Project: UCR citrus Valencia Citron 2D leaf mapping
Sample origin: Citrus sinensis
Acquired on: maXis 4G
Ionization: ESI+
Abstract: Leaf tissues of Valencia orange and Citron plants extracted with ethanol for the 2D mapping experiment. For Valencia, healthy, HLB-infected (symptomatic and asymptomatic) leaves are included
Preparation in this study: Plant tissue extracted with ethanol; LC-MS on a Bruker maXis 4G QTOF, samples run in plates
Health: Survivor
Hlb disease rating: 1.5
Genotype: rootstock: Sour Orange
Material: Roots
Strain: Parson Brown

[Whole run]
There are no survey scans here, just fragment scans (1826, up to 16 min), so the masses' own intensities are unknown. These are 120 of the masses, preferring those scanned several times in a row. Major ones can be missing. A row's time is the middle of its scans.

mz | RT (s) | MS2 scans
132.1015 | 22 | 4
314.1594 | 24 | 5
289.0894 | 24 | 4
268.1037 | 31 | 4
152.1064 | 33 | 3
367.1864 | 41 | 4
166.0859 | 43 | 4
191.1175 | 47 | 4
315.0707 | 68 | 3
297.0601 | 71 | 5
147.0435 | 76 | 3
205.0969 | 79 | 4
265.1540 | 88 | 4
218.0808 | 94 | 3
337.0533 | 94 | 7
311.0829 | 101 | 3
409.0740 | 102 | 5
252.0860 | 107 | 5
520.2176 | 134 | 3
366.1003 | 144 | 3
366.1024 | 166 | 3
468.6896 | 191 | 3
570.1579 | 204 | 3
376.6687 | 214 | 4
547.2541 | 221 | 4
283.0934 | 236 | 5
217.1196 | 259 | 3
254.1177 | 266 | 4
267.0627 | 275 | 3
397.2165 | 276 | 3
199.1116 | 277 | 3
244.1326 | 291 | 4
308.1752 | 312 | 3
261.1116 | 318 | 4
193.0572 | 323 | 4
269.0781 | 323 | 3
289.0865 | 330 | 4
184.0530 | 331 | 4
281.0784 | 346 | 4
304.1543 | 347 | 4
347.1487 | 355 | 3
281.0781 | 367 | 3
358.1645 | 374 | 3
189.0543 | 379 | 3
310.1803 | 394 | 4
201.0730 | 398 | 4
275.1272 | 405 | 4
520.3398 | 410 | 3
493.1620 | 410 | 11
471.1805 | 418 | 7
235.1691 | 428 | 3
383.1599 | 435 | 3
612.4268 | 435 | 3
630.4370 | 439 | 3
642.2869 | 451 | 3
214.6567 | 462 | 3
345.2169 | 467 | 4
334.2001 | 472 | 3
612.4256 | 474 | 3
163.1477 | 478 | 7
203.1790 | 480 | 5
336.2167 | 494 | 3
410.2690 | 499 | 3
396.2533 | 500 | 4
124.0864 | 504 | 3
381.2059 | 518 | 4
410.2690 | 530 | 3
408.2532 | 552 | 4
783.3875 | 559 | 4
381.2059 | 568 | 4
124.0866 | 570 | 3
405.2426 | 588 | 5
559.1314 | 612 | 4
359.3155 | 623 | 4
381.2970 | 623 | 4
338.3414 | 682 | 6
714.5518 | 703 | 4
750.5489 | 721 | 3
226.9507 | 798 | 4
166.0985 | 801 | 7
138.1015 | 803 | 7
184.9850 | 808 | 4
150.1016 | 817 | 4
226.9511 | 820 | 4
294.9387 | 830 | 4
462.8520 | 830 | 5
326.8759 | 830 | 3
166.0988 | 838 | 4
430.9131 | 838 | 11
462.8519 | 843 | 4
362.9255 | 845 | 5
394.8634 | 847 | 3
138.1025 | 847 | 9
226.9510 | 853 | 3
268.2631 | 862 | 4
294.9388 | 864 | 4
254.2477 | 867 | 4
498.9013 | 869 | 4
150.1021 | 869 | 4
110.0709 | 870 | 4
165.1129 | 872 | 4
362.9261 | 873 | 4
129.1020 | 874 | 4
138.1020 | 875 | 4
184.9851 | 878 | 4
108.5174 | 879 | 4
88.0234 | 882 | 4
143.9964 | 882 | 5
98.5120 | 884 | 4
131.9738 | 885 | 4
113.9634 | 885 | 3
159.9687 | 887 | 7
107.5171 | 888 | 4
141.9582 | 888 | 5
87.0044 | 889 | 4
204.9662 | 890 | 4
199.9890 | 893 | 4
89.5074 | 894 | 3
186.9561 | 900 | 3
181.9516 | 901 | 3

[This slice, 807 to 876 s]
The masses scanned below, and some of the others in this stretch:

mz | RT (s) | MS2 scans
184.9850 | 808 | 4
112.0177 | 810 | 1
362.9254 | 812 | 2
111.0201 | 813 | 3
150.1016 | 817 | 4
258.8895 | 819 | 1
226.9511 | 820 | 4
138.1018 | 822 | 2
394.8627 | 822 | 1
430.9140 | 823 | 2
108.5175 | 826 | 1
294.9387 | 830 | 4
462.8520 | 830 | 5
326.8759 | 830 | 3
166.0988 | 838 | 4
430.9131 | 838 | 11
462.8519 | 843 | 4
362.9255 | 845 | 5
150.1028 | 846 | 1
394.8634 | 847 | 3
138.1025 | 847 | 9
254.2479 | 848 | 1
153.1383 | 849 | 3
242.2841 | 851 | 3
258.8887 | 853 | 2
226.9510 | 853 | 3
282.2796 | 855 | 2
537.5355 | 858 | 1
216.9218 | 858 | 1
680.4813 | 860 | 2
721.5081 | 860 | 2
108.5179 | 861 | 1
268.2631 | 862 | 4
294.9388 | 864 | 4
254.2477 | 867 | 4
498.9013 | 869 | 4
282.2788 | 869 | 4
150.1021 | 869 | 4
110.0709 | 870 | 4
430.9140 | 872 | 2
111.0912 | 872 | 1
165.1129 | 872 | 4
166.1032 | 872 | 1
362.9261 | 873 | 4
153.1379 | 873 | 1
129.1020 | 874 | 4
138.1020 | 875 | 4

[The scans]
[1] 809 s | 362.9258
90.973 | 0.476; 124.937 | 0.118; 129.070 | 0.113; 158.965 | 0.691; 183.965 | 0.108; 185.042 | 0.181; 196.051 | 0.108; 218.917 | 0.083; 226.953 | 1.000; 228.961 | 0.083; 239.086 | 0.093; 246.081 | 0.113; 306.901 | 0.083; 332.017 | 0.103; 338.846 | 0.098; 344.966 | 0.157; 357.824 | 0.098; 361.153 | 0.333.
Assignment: Likely salt cluster ion. A better scan would help confirm this. Confidence 0.77.

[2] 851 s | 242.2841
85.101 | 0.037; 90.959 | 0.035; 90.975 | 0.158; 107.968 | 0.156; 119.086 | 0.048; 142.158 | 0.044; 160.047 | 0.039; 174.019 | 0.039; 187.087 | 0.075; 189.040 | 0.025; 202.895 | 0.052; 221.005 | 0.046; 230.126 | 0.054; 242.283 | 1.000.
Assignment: Tentative composition C16H36N+.

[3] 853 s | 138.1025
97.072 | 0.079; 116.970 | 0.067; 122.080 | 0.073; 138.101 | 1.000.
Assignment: Likely formula C7H11N3 ([M+H]+, ion C7H12N3+).

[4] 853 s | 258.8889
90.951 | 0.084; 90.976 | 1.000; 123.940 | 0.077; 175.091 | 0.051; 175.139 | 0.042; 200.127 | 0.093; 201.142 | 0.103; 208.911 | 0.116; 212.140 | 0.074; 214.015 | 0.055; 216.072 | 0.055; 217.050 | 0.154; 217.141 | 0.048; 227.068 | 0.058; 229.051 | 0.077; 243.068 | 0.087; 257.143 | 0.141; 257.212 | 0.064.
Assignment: Probably not a sample metabolite as such: salt cluster ion, CH5O4Cl2Na3K+. A better scan would help confirm this. Confidence 0.94.

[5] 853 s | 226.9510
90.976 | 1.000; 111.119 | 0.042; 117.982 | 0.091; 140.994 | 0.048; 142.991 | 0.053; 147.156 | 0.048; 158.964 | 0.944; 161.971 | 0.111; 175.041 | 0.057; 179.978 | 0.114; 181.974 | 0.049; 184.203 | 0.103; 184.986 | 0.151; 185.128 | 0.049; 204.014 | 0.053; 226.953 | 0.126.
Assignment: Likely salt cluster ion. Confidence 0.80.

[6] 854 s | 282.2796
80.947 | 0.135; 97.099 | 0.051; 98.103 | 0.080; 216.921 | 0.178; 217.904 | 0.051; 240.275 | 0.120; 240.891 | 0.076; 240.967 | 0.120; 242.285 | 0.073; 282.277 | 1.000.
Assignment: The ion is C18H36NO+. A better scan would help confirm this.

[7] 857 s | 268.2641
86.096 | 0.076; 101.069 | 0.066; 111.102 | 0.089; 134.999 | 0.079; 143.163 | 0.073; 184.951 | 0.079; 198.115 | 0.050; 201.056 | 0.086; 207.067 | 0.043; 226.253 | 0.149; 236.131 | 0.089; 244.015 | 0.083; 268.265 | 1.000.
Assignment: Tentative composition C17H34NO+. A better scan would help confirm this.

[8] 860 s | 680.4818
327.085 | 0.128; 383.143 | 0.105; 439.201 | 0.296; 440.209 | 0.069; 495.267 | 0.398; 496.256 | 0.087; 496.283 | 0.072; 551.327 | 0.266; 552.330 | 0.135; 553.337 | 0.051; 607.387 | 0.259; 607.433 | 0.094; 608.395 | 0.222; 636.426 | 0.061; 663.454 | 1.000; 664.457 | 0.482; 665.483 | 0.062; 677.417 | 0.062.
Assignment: [M+NH4]+ of C42H63O4P, probably Tris(2,4-di-tert-butylphenyl)phosphate, CC(C)(C)c1ccc(OP(=O)(Oc2ccc(C(C)(C)C)cc2C(C)(C)C)Oc2ccc(C(C)(C)C)cc2C(C)(C)C)c(C(C)(C)C)c1. Confidence 0.77. Likely class: Organic phosphoric acids and derivatives.
Candidates for C42H63O4P [M+NH4]+, with the chance of each: 77% Tris(2,4-di-tert-butylphenyl)phosphate, CC(C)(C)c1ccc(OP(=O)(Oc2ccc(C(C)(C)C)cc2C(C)(C)C)Oc2ccc(C(C)(C)C)cc2C(C)(C)C)c(C(C)(C)C)c1; 23% something else
Fragment ions: m/z 383.143 C22H24O4P+; m/z 439.201 C26H32O4P+; m/z 495.267 C30H40O4P+; m/z 496.256 C29H39NO4P+; m/z 551.327 C34H48O4P+; m/z 607.387 C38H56O4P+ (C4H11N lost); m/z 663.454 C42H64O4P+ (NH3 lost)

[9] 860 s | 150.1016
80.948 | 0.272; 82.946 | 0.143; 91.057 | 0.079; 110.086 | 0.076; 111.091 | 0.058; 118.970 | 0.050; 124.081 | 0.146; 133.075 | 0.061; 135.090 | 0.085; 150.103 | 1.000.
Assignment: Tentative composition C8H12N3+. A better scan would help confirm this.

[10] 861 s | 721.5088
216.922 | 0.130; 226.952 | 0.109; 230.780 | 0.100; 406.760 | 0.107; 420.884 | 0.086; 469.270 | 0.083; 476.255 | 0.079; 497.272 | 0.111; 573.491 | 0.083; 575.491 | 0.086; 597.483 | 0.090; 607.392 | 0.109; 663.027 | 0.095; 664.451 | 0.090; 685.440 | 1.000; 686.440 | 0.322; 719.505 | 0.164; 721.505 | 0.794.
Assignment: Tentative composition C44H70N2O4P+. This ion alone may not settle the call. Much of the strong signal is not assigned to this ion.

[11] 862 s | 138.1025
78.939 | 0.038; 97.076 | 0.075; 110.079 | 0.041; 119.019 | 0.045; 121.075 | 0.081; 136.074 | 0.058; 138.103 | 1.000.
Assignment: The ion is C7H12N3+.

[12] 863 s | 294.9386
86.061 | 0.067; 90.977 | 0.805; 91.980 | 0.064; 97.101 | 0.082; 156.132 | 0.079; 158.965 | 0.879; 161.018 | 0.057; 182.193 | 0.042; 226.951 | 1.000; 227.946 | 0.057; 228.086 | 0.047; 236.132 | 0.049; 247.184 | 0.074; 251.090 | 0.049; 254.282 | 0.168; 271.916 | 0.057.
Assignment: Likely salt cluster ion. Confidence 0.97.

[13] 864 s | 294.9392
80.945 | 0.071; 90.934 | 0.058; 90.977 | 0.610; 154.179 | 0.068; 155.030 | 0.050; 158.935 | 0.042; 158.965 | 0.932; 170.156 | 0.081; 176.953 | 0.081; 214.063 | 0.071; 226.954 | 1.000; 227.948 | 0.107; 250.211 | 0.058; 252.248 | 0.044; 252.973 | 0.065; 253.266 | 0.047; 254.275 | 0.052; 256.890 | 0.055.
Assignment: Likely salt cluster ion. Confidence 0.97.

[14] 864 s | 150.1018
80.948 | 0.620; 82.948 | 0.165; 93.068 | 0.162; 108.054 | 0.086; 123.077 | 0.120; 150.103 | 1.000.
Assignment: Tentative composition C8H12N3+. A better scan would help confirm this.

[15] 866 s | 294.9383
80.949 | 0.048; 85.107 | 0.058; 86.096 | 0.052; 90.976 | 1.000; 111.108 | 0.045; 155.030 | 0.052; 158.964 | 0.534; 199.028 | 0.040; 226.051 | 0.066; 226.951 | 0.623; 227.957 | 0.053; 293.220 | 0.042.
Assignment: Likely salt cluster ion. Confidence 0.97.

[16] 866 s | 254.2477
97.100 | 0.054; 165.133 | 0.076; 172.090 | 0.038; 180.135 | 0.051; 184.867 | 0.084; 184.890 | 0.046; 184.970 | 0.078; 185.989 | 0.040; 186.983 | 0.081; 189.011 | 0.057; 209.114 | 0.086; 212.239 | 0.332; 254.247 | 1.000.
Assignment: Tentative composition C16H32NO+.

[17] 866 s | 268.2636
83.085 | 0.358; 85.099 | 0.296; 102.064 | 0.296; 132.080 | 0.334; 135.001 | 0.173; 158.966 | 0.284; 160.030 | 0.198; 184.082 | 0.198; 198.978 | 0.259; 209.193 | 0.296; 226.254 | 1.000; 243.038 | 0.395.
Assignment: Losses from the precursor: C2H2O to 226.254. Small ions: 83.085 C6H11+. No confident formula. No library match.

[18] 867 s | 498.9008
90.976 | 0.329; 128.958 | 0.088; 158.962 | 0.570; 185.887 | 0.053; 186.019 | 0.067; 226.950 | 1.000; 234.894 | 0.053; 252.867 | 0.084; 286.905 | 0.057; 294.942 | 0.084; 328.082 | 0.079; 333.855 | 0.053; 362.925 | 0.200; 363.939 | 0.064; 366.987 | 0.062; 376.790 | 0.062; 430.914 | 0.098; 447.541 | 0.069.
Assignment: Likely salt cluster ion. Confidence 0.80.

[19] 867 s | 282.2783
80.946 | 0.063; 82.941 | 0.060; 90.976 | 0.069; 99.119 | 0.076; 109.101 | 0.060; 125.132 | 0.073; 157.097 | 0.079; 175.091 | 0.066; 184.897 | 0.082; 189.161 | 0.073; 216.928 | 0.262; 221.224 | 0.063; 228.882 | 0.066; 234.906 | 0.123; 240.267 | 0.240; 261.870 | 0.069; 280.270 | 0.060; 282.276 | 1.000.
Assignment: Losses from the precursor: C2H2O to 240.267. Small ions: 125.132 C9H17+. No confident formula. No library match.

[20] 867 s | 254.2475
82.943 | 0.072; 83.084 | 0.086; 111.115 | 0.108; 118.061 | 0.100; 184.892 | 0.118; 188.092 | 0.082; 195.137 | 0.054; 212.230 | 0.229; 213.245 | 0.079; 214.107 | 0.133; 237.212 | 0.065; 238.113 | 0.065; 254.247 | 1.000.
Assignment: Tentative composition C16H32NO+. A better scan would help confirm this.

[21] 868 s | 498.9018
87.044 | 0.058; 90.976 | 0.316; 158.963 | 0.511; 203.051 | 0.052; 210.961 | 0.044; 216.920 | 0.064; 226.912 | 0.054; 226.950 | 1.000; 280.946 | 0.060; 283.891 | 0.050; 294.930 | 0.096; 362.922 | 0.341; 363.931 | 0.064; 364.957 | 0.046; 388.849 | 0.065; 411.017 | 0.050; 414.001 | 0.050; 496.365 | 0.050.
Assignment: Likely salt cluster ion. Confidence 0.80.

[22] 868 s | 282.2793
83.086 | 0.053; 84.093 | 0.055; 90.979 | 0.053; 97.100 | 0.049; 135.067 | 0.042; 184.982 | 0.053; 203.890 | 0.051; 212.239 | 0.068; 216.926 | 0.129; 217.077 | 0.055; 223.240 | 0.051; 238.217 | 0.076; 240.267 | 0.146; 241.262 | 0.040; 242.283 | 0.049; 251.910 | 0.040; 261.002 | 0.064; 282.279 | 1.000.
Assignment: Tentative composition C18H36NO+.

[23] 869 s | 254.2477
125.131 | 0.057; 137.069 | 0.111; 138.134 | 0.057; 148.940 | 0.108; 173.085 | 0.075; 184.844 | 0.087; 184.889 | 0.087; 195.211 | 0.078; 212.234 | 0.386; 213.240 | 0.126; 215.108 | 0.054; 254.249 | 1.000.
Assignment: Tentative composition C16H32NO+. A better scan would help confirm this.

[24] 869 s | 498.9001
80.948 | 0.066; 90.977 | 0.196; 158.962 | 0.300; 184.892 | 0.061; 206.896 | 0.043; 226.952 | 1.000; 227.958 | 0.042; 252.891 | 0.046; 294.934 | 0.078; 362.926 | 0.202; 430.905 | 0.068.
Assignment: Likely salt cluster ion. Confidence 0.80.

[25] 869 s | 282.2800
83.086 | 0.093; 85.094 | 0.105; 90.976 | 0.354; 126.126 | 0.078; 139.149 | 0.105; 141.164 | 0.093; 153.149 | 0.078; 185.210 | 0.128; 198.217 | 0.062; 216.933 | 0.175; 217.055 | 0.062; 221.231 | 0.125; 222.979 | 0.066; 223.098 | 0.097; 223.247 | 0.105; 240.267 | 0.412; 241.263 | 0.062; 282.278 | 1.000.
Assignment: Tentative composition C18H36NO+.

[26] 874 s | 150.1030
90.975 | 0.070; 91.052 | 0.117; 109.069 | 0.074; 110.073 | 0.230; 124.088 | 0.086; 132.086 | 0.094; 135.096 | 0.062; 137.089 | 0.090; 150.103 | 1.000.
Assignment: Tentative composition C8H12N3+. A better scan would help confirm this.

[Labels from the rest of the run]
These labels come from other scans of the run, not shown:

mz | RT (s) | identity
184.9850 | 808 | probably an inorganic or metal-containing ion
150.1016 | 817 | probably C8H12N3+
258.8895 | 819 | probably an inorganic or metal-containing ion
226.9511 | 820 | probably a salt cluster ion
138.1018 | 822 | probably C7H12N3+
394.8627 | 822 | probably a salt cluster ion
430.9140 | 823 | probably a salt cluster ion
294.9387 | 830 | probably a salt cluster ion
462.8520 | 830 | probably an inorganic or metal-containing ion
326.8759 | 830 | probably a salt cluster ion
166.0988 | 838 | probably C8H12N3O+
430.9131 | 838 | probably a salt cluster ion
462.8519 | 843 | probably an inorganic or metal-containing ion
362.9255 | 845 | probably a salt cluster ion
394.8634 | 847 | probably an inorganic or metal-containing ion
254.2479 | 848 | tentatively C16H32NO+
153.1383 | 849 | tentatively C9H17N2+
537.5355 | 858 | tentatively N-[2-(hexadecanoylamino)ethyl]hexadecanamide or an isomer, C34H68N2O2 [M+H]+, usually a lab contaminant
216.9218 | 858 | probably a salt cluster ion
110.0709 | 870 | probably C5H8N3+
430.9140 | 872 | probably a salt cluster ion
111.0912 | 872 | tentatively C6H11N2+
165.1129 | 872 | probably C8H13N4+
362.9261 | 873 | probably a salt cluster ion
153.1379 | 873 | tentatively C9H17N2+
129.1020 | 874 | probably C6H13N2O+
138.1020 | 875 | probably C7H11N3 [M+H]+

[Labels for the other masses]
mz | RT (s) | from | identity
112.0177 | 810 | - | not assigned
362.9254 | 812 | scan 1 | probably a salt cluster ion
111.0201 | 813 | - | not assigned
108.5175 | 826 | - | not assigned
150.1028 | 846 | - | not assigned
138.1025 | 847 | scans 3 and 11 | probably C7H11N3 [M+H]+
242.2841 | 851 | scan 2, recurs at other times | tentatively C16H36N+ (perhaps background, or a peak's tail)
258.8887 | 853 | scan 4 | probably a salt cluster ion
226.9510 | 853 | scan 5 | probably a salt cluster ion
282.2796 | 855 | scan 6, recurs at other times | probably C18H36NO+ (perhaps background, or a peak's tail)
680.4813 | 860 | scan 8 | likely Tris(2,4-di-tert-butylphenyl)phosphate, C42H63O4P [M+NH4]+, usually a lab contaminant
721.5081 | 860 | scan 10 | tentatively C44H70N2O4P+ (the spectrum may be mixed)
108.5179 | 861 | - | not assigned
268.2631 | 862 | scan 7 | tentatively C17H34NO+
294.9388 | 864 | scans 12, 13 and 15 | probably a salt cluster ion
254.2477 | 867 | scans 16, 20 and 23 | tentatively C16H32NO+
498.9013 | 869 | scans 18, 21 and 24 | probably a salt cluster ion
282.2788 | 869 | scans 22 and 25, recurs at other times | tentatively C18H36NO+ (perhaps background, or a peak's tail)
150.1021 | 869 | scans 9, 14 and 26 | tentatively C8H12N3+
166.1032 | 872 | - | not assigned